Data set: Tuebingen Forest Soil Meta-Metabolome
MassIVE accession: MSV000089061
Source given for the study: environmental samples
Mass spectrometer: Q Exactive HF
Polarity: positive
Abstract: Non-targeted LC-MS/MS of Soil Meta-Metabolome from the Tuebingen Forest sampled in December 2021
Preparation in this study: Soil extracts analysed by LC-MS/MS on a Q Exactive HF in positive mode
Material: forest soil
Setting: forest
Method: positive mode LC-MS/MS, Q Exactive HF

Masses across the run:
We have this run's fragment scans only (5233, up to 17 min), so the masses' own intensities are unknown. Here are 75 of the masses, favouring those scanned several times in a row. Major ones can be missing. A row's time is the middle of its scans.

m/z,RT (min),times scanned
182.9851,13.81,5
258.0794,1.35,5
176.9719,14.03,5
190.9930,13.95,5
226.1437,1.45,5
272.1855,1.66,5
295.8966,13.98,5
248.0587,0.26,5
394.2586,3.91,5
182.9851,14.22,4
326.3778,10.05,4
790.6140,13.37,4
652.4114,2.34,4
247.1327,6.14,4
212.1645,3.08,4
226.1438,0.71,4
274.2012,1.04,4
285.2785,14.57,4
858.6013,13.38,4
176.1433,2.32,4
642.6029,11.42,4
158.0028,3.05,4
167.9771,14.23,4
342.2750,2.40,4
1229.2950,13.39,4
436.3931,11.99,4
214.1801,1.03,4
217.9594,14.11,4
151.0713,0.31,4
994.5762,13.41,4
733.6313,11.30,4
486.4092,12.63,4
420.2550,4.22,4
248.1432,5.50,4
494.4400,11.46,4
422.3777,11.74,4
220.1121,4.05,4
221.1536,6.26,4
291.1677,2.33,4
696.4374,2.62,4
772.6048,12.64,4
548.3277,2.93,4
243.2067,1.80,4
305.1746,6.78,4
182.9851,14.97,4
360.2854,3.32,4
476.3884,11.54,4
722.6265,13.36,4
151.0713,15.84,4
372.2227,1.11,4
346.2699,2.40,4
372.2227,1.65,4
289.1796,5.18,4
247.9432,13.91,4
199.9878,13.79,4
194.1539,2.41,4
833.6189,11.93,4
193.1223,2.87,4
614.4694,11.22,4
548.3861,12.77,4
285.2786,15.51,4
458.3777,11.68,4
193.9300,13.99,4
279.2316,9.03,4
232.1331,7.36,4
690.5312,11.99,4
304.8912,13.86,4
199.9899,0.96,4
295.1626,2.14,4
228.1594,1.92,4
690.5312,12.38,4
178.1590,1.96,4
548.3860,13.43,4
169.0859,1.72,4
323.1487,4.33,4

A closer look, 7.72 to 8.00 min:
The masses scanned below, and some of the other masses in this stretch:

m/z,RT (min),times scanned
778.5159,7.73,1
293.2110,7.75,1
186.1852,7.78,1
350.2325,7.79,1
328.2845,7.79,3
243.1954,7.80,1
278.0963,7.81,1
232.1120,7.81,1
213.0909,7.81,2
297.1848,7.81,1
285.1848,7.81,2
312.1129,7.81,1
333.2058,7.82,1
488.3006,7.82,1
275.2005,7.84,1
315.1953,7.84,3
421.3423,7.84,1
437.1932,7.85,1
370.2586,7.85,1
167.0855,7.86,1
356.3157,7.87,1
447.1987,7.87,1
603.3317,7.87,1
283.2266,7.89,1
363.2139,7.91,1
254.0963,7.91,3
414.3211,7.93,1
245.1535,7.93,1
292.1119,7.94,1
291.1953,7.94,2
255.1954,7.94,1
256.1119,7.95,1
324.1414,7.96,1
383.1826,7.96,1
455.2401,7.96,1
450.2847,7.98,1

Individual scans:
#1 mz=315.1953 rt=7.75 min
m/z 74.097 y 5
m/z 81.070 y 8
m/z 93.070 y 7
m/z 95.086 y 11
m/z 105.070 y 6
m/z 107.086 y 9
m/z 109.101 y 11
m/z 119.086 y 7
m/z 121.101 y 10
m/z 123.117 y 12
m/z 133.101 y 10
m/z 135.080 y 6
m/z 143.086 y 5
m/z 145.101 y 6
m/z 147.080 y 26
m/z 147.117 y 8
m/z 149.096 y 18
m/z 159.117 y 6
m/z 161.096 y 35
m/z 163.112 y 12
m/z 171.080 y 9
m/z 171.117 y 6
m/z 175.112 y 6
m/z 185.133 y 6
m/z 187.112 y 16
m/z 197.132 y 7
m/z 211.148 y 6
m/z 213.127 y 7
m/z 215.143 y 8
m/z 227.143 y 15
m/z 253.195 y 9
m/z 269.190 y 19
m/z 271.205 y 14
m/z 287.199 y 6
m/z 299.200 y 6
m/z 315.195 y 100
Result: Composition C20H27O3+; not identified further.
Chance of each structure for C20H26O3 [M+H]+:
12-Oxograndiflorenic acid, C=C1CC23CCC4C(C)(C(=O)O)CCCC4(C)C2=CC(=O)C1C3 (0.06)
CC(C)c1ccc2c(c1)C(=O)CC1C(C)(C(=O)O)CCCC21C (0.05)
C=CC1(C)C=C2CCC3C(C)(C(=O)O)CCCC3(C)C2=CC1=O (in silico) (0.05)
none of these (0.84)
Peak assignments:
81.070 C6H9+
93.070 C7H9+
95.086 C7H11+
105.070 C8H9+
107.086 C8H11+
109.101 C8H13+
119.086 C9H11+
123.117 C9H15+
135.080 C9H11O+
143.086 C11H11+
147.080 C10H11O+
149.096 C10H13O+
161.096 C11H13O+
163.112 C11H15O+
171.080 C12H11O+
171.117 C13H15+
175.112 C12H15O+
185.133 C14H17+
187.112 C13H15O+
197.132 C15H17+
211.148 C16H19+
213.127 C15H17O+
215.143 C15H19O+
227.143 C16H19O+ (C4H8O2 lost)
253.195 C19H25+ (CH2O3 lost)
269.190 C19H25O+ (CH2O2 lost)
315.195 C20H27O3+ precursor

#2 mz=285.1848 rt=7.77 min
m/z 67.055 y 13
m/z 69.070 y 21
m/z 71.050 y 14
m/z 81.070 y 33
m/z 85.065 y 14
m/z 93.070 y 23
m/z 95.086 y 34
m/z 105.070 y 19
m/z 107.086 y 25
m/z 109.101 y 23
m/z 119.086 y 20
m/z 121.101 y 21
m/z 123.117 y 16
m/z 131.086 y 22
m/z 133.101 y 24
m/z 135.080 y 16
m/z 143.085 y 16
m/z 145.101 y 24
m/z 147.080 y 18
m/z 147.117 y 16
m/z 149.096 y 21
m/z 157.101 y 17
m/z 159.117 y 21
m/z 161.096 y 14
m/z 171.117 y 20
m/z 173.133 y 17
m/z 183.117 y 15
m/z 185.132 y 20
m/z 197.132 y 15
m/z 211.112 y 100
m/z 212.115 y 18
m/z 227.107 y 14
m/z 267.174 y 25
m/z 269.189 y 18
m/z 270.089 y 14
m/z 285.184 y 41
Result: Composition C19H25O2+; not identified further.
Peak assignments:
67.055 C5H7+
69.070 C5H9+
71.050 C4H7O+
81.070 C6H9+
85.065 C5H9O+
93.070 C7H9+
95.086 C7H11+
105.070 C8H9+
107.086 C8H11+
109.101 C8H13+
119.086 C9H11+
123.117 C9H15+
135.080 C9H11O+
143.085 C11H11+
147.080 C10H11O+
149.096 C10H13O+
157.101 C12H13+
161.096 C11H13O+
171.117 C13H15+
173.133 C13H17+
183.117 C14H15+
185.132 C14H17+
197.132 C15H17+ (C4H8O2 lost)
211.112 C15H15O+ (C4H10O lost)
227.107 C15H15O2+ (C4H10 lost)
285.184 C19H25O2+ precursor

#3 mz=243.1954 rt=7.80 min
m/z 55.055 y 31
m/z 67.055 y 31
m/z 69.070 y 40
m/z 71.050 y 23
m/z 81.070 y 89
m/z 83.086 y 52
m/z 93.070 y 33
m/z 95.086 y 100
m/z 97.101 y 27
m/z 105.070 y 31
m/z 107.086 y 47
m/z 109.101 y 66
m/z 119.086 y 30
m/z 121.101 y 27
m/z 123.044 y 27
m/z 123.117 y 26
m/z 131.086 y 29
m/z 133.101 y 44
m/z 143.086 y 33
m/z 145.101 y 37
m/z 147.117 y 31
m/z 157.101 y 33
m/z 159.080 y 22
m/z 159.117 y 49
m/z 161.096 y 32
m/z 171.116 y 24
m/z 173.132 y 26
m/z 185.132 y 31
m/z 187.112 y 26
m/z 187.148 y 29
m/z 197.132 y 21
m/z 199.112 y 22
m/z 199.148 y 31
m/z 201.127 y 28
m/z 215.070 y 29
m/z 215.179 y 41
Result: Likely formula C14H26O3 ([M+H]+, ion C14H27O3+).
Peak assignments:
55.055 C4H7+
67.055 C5H7+
69.070 C5H9+
71.050 C4H7O+
81.070 C6H9+
83.086 C6H11+
93.070 C7H9+
95.086 C7H11+
97.101 C7H13+
105.070 C8H9+
107.086 C8H11+
109.101 C8H13+
119.086 C9H11+
123.117 C9H15+
173.132 C13H17+

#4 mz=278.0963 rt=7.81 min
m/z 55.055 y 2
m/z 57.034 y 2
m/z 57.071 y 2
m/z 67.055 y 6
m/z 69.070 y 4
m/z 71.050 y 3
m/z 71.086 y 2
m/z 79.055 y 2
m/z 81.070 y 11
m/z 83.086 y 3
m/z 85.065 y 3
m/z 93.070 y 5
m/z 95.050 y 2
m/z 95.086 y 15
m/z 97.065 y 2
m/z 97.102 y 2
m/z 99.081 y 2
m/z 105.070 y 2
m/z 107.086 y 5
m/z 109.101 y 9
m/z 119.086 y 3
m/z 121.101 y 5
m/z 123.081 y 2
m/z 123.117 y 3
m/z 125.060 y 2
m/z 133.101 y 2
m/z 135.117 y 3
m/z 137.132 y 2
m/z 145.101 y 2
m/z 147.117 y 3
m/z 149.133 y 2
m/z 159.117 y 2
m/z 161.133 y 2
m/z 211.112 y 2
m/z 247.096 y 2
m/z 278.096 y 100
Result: Ranked ion formulas (unconfirmed): C13H16N3O2S+, score 0.11. Low-mass fragments fit 135.117 C10H15+, 125.060 C7H9O2+, 123.117 C9H15+, 123.081 C8H11O+, 119.086 C9H11+, 109.101 C8H13+, 107.086 C8H11+, 105.070 C8H9+, 99.081 C6H11O+, 97.102 C7H13+, 97.065 C6H9O+, 95.086 C7H11+, 95.050 C6H7O+, 93.070 C7H9+, 85.065 C5H9O+, 83.086 C6H11+, 81.070 C6H9+, 79.055 C6H7+, 71.086 C5H11+, 71.050 C4H7O+, 69.070 C5H9+, 67.055 C5H7+.

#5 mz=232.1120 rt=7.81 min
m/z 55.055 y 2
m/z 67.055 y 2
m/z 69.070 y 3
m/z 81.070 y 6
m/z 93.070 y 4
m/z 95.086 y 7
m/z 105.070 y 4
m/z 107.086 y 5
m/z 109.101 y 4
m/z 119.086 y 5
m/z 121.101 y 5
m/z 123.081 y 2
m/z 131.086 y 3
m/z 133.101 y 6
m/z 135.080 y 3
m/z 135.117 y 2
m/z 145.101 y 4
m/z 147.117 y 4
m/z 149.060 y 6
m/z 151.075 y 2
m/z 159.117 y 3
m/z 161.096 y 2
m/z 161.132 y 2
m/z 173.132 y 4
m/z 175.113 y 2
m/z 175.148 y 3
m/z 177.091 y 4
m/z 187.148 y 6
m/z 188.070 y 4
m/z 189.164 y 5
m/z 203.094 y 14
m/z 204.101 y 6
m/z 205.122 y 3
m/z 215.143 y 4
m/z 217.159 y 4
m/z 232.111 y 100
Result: Low-mass fragments fit 123.081 C8H11O+, 109.101 C8H13+, 107.086 C8H11+, 95.086 C7H11+, 93.070 C7H9+, 81.070 C6H9+.

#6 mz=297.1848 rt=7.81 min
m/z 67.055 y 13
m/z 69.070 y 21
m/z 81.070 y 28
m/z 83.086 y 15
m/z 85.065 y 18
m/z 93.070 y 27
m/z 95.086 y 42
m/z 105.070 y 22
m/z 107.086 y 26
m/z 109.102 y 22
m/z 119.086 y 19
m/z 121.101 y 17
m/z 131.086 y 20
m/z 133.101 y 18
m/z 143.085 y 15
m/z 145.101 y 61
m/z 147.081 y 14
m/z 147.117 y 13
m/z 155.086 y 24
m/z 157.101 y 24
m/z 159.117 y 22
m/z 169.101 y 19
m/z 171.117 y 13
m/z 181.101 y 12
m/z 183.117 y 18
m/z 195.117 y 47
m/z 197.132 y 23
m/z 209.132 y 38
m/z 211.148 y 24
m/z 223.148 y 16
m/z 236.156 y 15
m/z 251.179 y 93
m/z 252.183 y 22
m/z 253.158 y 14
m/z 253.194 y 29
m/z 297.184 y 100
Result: Composition C20H25O2+; not identified further. Likely class: Prenol lipids.
Peak assignments:
67.055 C5H7+
69.070 C5H9+
81.070 C6H9+
83.086 C6H11+
85.065 C5H9O+
93.070 C7H9+
95.086 C7H11+
105.070 C8H9+
107.086 C8H11+
109.102 C8H13+
119.086 C9H11+
143.085 C11H11+
147.081 C10H11O+
155.086 C12H11+
157.101 C12H13+
169.101 C13H13+
171.117 C13H15+
181.101 C14H13+
183.117 C14H15+
195.117 C15H15+
197.132 C15H17+
209.132 C16H17+ (C4H8O2 lost)
211.148 C16H19+ (C4H6O2 lost)
223.148 C17H19+ (C3H6O2 lost)
236.156 C18H20+•
251.179 C19H23+ (CH2O2 lost)
297.184 C20H25O2+ precursor

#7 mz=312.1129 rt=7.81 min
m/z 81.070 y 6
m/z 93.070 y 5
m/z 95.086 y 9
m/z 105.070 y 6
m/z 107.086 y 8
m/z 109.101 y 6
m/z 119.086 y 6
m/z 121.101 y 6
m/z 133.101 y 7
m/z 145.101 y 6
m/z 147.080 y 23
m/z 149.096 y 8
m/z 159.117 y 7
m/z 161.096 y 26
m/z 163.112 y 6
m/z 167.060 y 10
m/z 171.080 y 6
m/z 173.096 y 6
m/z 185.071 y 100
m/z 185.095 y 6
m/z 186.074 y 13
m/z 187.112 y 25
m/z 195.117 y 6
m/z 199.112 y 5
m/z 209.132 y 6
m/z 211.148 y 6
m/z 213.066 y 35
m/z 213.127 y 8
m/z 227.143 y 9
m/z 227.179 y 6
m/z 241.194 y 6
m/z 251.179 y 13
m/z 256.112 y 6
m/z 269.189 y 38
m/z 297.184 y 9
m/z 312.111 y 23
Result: Tentative composition C20H14N3O+.

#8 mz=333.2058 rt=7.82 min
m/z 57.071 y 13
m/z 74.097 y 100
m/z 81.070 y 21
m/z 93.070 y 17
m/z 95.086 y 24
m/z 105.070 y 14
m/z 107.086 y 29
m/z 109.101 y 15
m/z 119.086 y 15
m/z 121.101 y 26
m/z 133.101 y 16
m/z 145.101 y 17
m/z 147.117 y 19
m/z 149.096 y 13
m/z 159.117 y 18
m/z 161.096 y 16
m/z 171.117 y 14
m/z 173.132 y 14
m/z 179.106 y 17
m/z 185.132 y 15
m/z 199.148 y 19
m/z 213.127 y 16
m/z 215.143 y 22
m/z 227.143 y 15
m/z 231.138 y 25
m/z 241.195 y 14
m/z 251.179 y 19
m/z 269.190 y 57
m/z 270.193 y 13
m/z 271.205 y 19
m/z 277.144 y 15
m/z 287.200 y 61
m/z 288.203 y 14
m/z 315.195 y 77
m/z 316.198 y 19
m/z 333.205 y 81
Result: Likely formula C20H28O4 ([M+H]+, ion C20H29O4+).
Peak assignments:
57.071 C4H9+
81.070 C6H9+
93.070 C7H9+
95.086 C7H11+
105.070 C8H9+
107.086 C8H11+
109.101 C8H13+
119.086 C9H11+
149.096 C10H13O+
161.096 C11H13O+
171.117 C13H15+
173.132 C13H17+
179.106 C11H15O2+
185.132 C14H17+
199.148 C15H19+
213.127 C15H17O+
215.143 C15H19O+
227.143 C16H19O+
231.138 C15H19O2+
241.195 C18H25+ (C2H4O4 lost)
251.179 C19H23+
269.190 C19H25O+ (CH2O2 + H2O lost)
277.144 C16H21O4+ (C4H8 lost)
287.200 C19H27O2+ (CH2O2 lost)
315.195 C20H27O3+ (H2O lost)
333.205 C20H29O4+ precursor

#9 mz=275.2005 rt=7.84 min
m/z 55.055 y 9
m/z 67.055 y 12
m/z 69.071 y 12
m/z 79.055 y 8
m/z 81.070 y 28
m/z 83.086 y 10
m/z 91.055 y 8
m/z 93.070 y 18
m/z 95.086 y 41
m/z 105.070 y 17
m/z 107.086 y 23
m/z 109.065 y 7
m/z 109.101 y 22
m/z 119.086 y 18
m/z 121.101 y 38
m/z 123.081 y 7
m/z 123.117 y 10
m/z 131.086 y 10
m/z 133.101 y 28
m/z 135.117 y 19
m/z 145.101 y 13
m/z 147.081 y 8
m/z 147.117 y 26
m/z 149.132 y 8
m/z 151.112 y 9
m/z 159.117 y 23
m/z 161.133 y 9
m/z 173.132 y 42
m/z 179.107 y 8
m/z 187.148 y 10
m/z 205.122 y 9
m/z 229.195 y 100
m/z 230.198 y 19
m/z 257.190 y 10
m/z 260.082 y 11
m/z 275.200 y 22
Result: Composition C18H27O2+; not identified further.
Peak assignments:
55.055 C4H7+
67.055 C5H7+
69.071 C5H9+
79.055 C6H7+
81.070 C6H9+
83.086 C6H11+
91.055 C7H7+
93.070 C7H9+
95.086 C7H11+
105.070 C8H9+
107.086 C8H11+
109.065 C7H9O+
109.101 C8H13+
119.086 C9H11+
123.081 C8H11O+
123.117 C9H15+
135.117 C10H15+
147.081 C10H11O+
149.132 C11H17+
151.112 C10H15O+
161.133 C12H17+
173.132 C13H17+
179.107 C11H15O2+ (C7H12 lost)
187.148 C14H19+ (C4H8O2 lost)
205.122 C13H17O2+ (C5H10 lost)
229.195 C17H25+ (CH2O2 lost)
257.190 C18H25O+ (H2O lost)
275.200 C18H27O2+ precursor

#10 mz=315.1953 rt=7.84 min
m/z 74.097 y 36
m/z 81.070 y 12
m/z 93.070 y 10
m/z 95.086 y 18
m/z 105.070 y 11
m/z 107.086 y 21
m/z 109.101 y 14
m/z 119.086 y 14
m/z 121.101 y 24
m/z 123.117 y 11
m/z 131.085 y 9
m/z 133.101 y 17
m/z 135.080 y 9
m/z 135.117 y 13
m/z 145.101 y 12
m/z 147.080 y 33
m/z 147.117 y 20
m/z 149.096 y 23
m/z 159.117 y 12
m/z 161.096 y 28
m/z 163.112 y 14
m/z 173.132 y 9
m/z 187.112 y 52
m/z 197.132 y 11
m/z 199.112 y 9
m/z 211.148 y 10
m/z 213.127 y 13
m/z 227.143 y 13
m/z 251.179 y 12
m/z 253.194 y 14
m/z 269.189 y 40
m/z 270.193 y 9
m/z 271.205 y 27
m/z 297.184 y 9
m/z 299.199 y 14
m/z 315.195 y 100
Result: Likely formula C20H26O3 ([M+H]+, ion C20H27O3+).
Chance of each structure for C20H26O3 [M+H]+:
12-Oxograndiflorenic acid, C=C1CC23CCC4C(C)(C(=O)O)CCCC4(C)C2=CC(=O)C1C3 (0.06)
CC(C)c1ccc2c(c1)C(=O)CC1C(C)(C(=O)O)CCCC21C (0.05)
none of these (0.89)
Peak assignments:
81.070 C6H9+
93.070 C7H9+
95.086 C7H11+
105.070 C8H9+
107.086 C8H11+
109.101 C8H13+
119.086 C9H11+
123.117 C9H15+
135.080 C9H11O+
135.117 C10H15+
147.080 C10H11O+
149.096 C10H13O+
161.096 C11H13O+
163.112 C11H15O+
173.132 C13H17+
187.112 C13H15O+
197.132 C15H17+
199.112 C14H15O+
211.148 C16H19+
213.127 C15H17O+
227.143 C16H19O+ (C4H8O2 lost)
251.179 C19H23+ (CH2O2 + H2O lost)
269.189 C19H25O+ (CH2O2 lost)
315.195 C20H27O3+ precursor

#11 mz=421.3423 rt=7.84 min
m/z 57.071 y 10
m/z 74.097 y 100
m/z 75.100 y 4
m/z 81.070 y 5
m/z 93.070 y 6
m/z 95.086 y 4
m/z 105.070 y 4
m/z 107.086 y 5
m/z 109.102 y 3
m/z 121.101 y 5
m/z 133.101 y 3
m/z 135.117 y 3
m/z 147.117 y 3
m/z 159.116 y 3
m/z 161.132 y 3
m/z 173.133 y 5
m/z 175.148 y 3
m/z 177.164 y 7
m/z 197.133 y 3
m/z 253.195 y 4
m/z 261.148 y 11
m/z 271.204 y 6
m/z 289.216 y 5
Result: Tentative composition C25H45N2O3+.
Peak assignments:
57.071 C4H9+
74.097 C4H12N+
81.070 C6H9+
93.070 C7H9+
95.086 C7H11+
105.070 C8H9+
107.086 C8H11+
173.133 C13H17+
177.164 C13H21+
289.216 C19H29O2+

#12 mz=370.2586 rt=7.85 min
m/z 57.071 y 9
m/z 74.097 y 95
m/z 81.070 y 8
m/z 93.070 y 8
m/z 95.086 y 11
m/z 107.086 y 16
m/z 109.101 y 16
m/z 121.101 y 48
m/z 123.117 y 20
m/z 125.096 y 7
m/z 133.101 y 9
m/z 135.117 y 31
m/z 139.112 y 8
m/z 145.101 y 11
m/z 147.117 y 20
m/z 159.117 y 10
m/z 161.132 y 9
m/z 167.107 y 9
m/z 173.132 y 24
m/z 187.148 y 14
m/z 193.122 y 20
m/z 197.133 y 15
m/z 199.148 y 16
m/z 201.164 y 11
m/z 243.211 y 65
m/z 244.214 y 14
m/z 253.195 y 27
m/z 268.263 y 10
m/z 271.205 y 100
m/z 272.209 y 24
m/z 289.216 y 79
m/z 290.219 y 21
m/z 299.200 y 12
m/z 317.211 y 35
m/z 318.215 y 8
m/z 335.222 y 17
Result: Composition C20H36NO5+; not identified further.
Peak assignments:
57.071 C4H9+
81.070 C6H9+
93.070 C7H9+
95.086 C7H11+
107.086 C8H11+
109.101 C8H13+
123.117 C9H15+
125.096 C8H13O+
135.117 C10H15+
139.112 C9H15O+
161.132 C12H17+
167.107 C10H15O2+
173.132 C13H17+
187.148 C14H19+
193.122 C12H17O2+
197.133 C15H17+
199.148 C15H19+
201.164 C15H21+
243.211 C18H27+
253.195 C19H25+
268.263 C17H34NO+
271.205 C19H27O+
289.216 C19H29O2+
299.200 C20H27O2+
317.211 C20H29O3+ (2 H2O + NH3 lost)
335.222 C20H31O4+ (H2O + NH3 lost)

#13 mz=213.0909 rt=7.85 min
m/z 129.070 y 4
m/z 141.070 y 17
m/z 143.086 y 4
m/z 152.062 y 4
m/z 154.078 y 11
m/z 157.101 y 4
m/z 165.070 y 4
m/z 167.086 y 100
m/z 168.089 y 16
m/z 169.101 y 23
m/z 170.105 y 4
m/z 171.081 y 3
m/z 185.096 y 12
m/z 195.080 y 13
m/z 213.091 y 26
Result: Composition C14H13O2+; not identified further.
Peak assignments:
129.070 C10H9+ (C4H4O2 lost)
141.070 C11H9+ (C3H4O2 lost)
143.086 C11H11+ (C3H2O2 lost)
154.078 C12H10+•
157.101 C12H13+ (C2O2 lost)
165.070 C13H9+ (CH4O2 lost)
167.086 C13H11+ (CH2O2 lost)
169.101 C13H13+ (CO2 lost)
185.096 C13H13O+ (CO lost)
195.080 C14H11O+ (H2O lost)
213.091 C14H13O2+ precursor

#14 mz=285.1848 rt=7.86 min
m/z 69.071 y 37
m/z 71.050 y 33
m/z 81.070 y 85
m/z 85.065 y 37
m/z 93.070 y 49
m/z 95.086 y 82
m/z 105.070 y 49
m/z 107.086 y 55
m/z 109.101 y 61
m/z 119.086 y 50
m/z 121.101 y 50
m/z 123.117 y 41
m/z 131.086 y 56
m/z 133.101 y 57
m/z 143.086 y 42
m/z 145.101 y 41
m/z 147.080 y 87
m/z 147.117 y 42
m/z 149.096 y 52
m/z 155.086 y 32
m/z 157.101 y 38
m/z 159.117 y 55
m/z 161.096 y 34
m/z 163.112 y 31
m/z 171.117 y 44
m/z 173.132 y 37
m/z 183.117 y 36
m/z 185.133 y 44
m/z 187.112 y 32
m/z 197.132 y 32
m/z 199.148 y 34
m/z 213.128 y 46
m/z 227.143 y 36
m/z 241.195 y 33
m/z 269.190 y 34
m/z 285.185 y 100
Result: Composition C19H25O2+; not identified further.
Peak assignments:
69.071 C5H9+
71.050 C4H7O+
81.070 C6H9+
85.065 C5H9O+
93.070 C7H9+
95.086 C7H11+
105.070 C8H9+
107.086 C8H11+
109.101 C8H13+
119.086 C9H11+
123.117 C9H15+
143.086 C11H11+
147.080 C10H11O+
149.096 C10H13O+
155.086 C12H11+
157.101 C12H13+
161.096 C11H13O+
163.112 C11H15O+
171.117 C13H15+
173.132 C13H17+
183.117 C14H15+
185.133 C14H17+
187.112 C13H15O+ (C6H10O lost)
197.132 C15H17+ (C4H8O2 lost)
199.148 C15H19+ (C4H6O2 lost)
213.128 C15H17O+ (C4H8O lost)
227.143 C16H19O+ (C3H6O lost)
241.195 C18H25+ (CO2 lost)
285.185 C19H25O2+ precursor

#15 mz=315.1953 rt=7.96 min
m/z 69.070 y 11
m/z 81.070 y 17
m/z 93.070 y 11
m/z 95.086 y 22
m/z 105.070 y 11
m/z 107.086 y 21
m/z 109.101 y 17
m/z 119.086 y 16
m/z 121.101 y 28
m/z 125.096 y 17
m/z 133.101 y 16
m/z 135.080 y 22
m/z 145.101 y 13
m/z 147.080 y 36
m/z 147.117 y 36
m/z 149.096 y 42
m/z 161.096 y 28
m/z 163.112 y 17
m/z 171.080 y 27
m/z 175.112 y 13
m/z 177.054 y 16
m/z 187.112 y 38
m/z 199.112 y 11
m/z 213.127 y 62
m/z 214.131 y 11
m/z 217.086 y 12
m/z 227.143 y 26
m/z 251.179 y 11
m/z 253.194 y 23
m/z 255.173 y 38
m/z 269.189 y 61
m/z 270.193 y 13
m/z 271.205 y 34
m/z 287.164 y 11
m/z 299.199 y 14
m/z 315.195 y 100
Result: Likely formula C20H26O3 ([M+H]+, ion C20H27O3+).
Chance of each structure for C20H26O3 [M+H]+:
12-Oxograndiflorenic acid, C=C1CC23CCC4C(C)(C(=O)O)CCCC4(C)C2=CC(=O)C1C3 (0.10)
CC(C)c1ccc2c(c1)C(=O)CC1C(C)(C(=O)O)CCCC21C (0.07)
C=CC1(C)C=C2CCC3C(C)(C(=O)O)CCCC3(C)C2=CC1=O (in silico) (0.05)
none of these (0.78)
Peak assignments:
69.070 C5H9+
81.070 C6H9+
93.070 C7H9+
95.086 C7H11+
105.070 C8H9+
107.086 C8H11+
109.101 C8H13+
119.086 C9H11+
125.096 C8H13O+
135.080 C9H11O+
147.080 C10H11O+
149.096 C10H13O+
161.096 C11H13O+
163.112 C11H15O+
171.080 C12H11O+
175.112 C12H15O+
177.054 C10H9O3+
187.112 C13H15O+
199.112 C14H15O+
213.127 C15H17O+
217.086 C13H13O3+ (C7H14 lost)
227.143 C16H19O+ (C4H8O2 lost)
251.179 C19H23+ (CH2O2 + H2O lost)
287.164 C18H23O3+ (C2H4 lost)
315.195 C20H27O3+ precursor

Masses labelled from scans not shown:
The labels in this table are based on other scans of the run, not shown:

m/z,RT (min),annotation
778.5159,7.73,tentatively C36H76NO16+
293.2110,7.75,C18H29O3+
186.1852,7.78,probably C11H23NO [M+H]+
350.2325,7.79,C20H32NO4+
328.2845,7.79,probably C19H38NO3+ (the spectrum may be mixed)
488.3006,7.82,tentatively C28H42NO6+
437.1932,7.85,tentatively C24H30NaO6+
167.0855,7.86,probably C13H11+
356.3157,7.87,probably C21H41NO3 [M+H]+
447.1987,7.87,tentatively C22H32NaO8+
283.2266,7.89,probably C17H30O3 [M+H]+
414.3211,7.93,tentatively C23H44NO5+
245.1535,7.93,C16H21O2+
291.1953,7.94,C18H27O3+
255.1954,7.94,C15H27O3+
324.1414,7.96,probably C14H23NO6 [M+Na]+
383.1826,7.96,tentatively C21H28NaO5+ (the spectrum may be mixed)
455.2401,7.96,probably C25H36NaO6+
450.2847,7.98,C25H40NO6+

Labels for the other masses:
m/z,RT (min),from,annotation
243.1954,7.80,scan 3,probably C14H26O3 [M+H]+
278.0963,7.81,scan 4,no label
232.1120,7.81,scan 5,no label
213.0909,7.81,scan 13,C14H13O2+
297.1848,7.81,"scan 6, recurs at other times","C20H25O2+ (perhaps background, or a peak's tail)"
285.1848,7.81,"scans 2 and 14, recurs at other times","C19H25O2+ (perhaps background, or a peak's tail)"
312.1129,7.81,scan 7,tentatively C20H14N3O+
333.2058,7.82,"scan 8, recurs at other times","probably C20H28O4 [M+H]+ (perhaps background, or a peak's tail)"
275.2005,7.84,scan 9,C18H27O2+
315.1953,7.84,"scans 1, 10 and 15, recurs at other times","probably C20H26O3 [M+H]+ (perhaps background, or a peak's tail)"
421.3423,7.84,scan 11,tentatively C25H45N2O3+
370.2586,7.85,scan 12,C20H36NO5+
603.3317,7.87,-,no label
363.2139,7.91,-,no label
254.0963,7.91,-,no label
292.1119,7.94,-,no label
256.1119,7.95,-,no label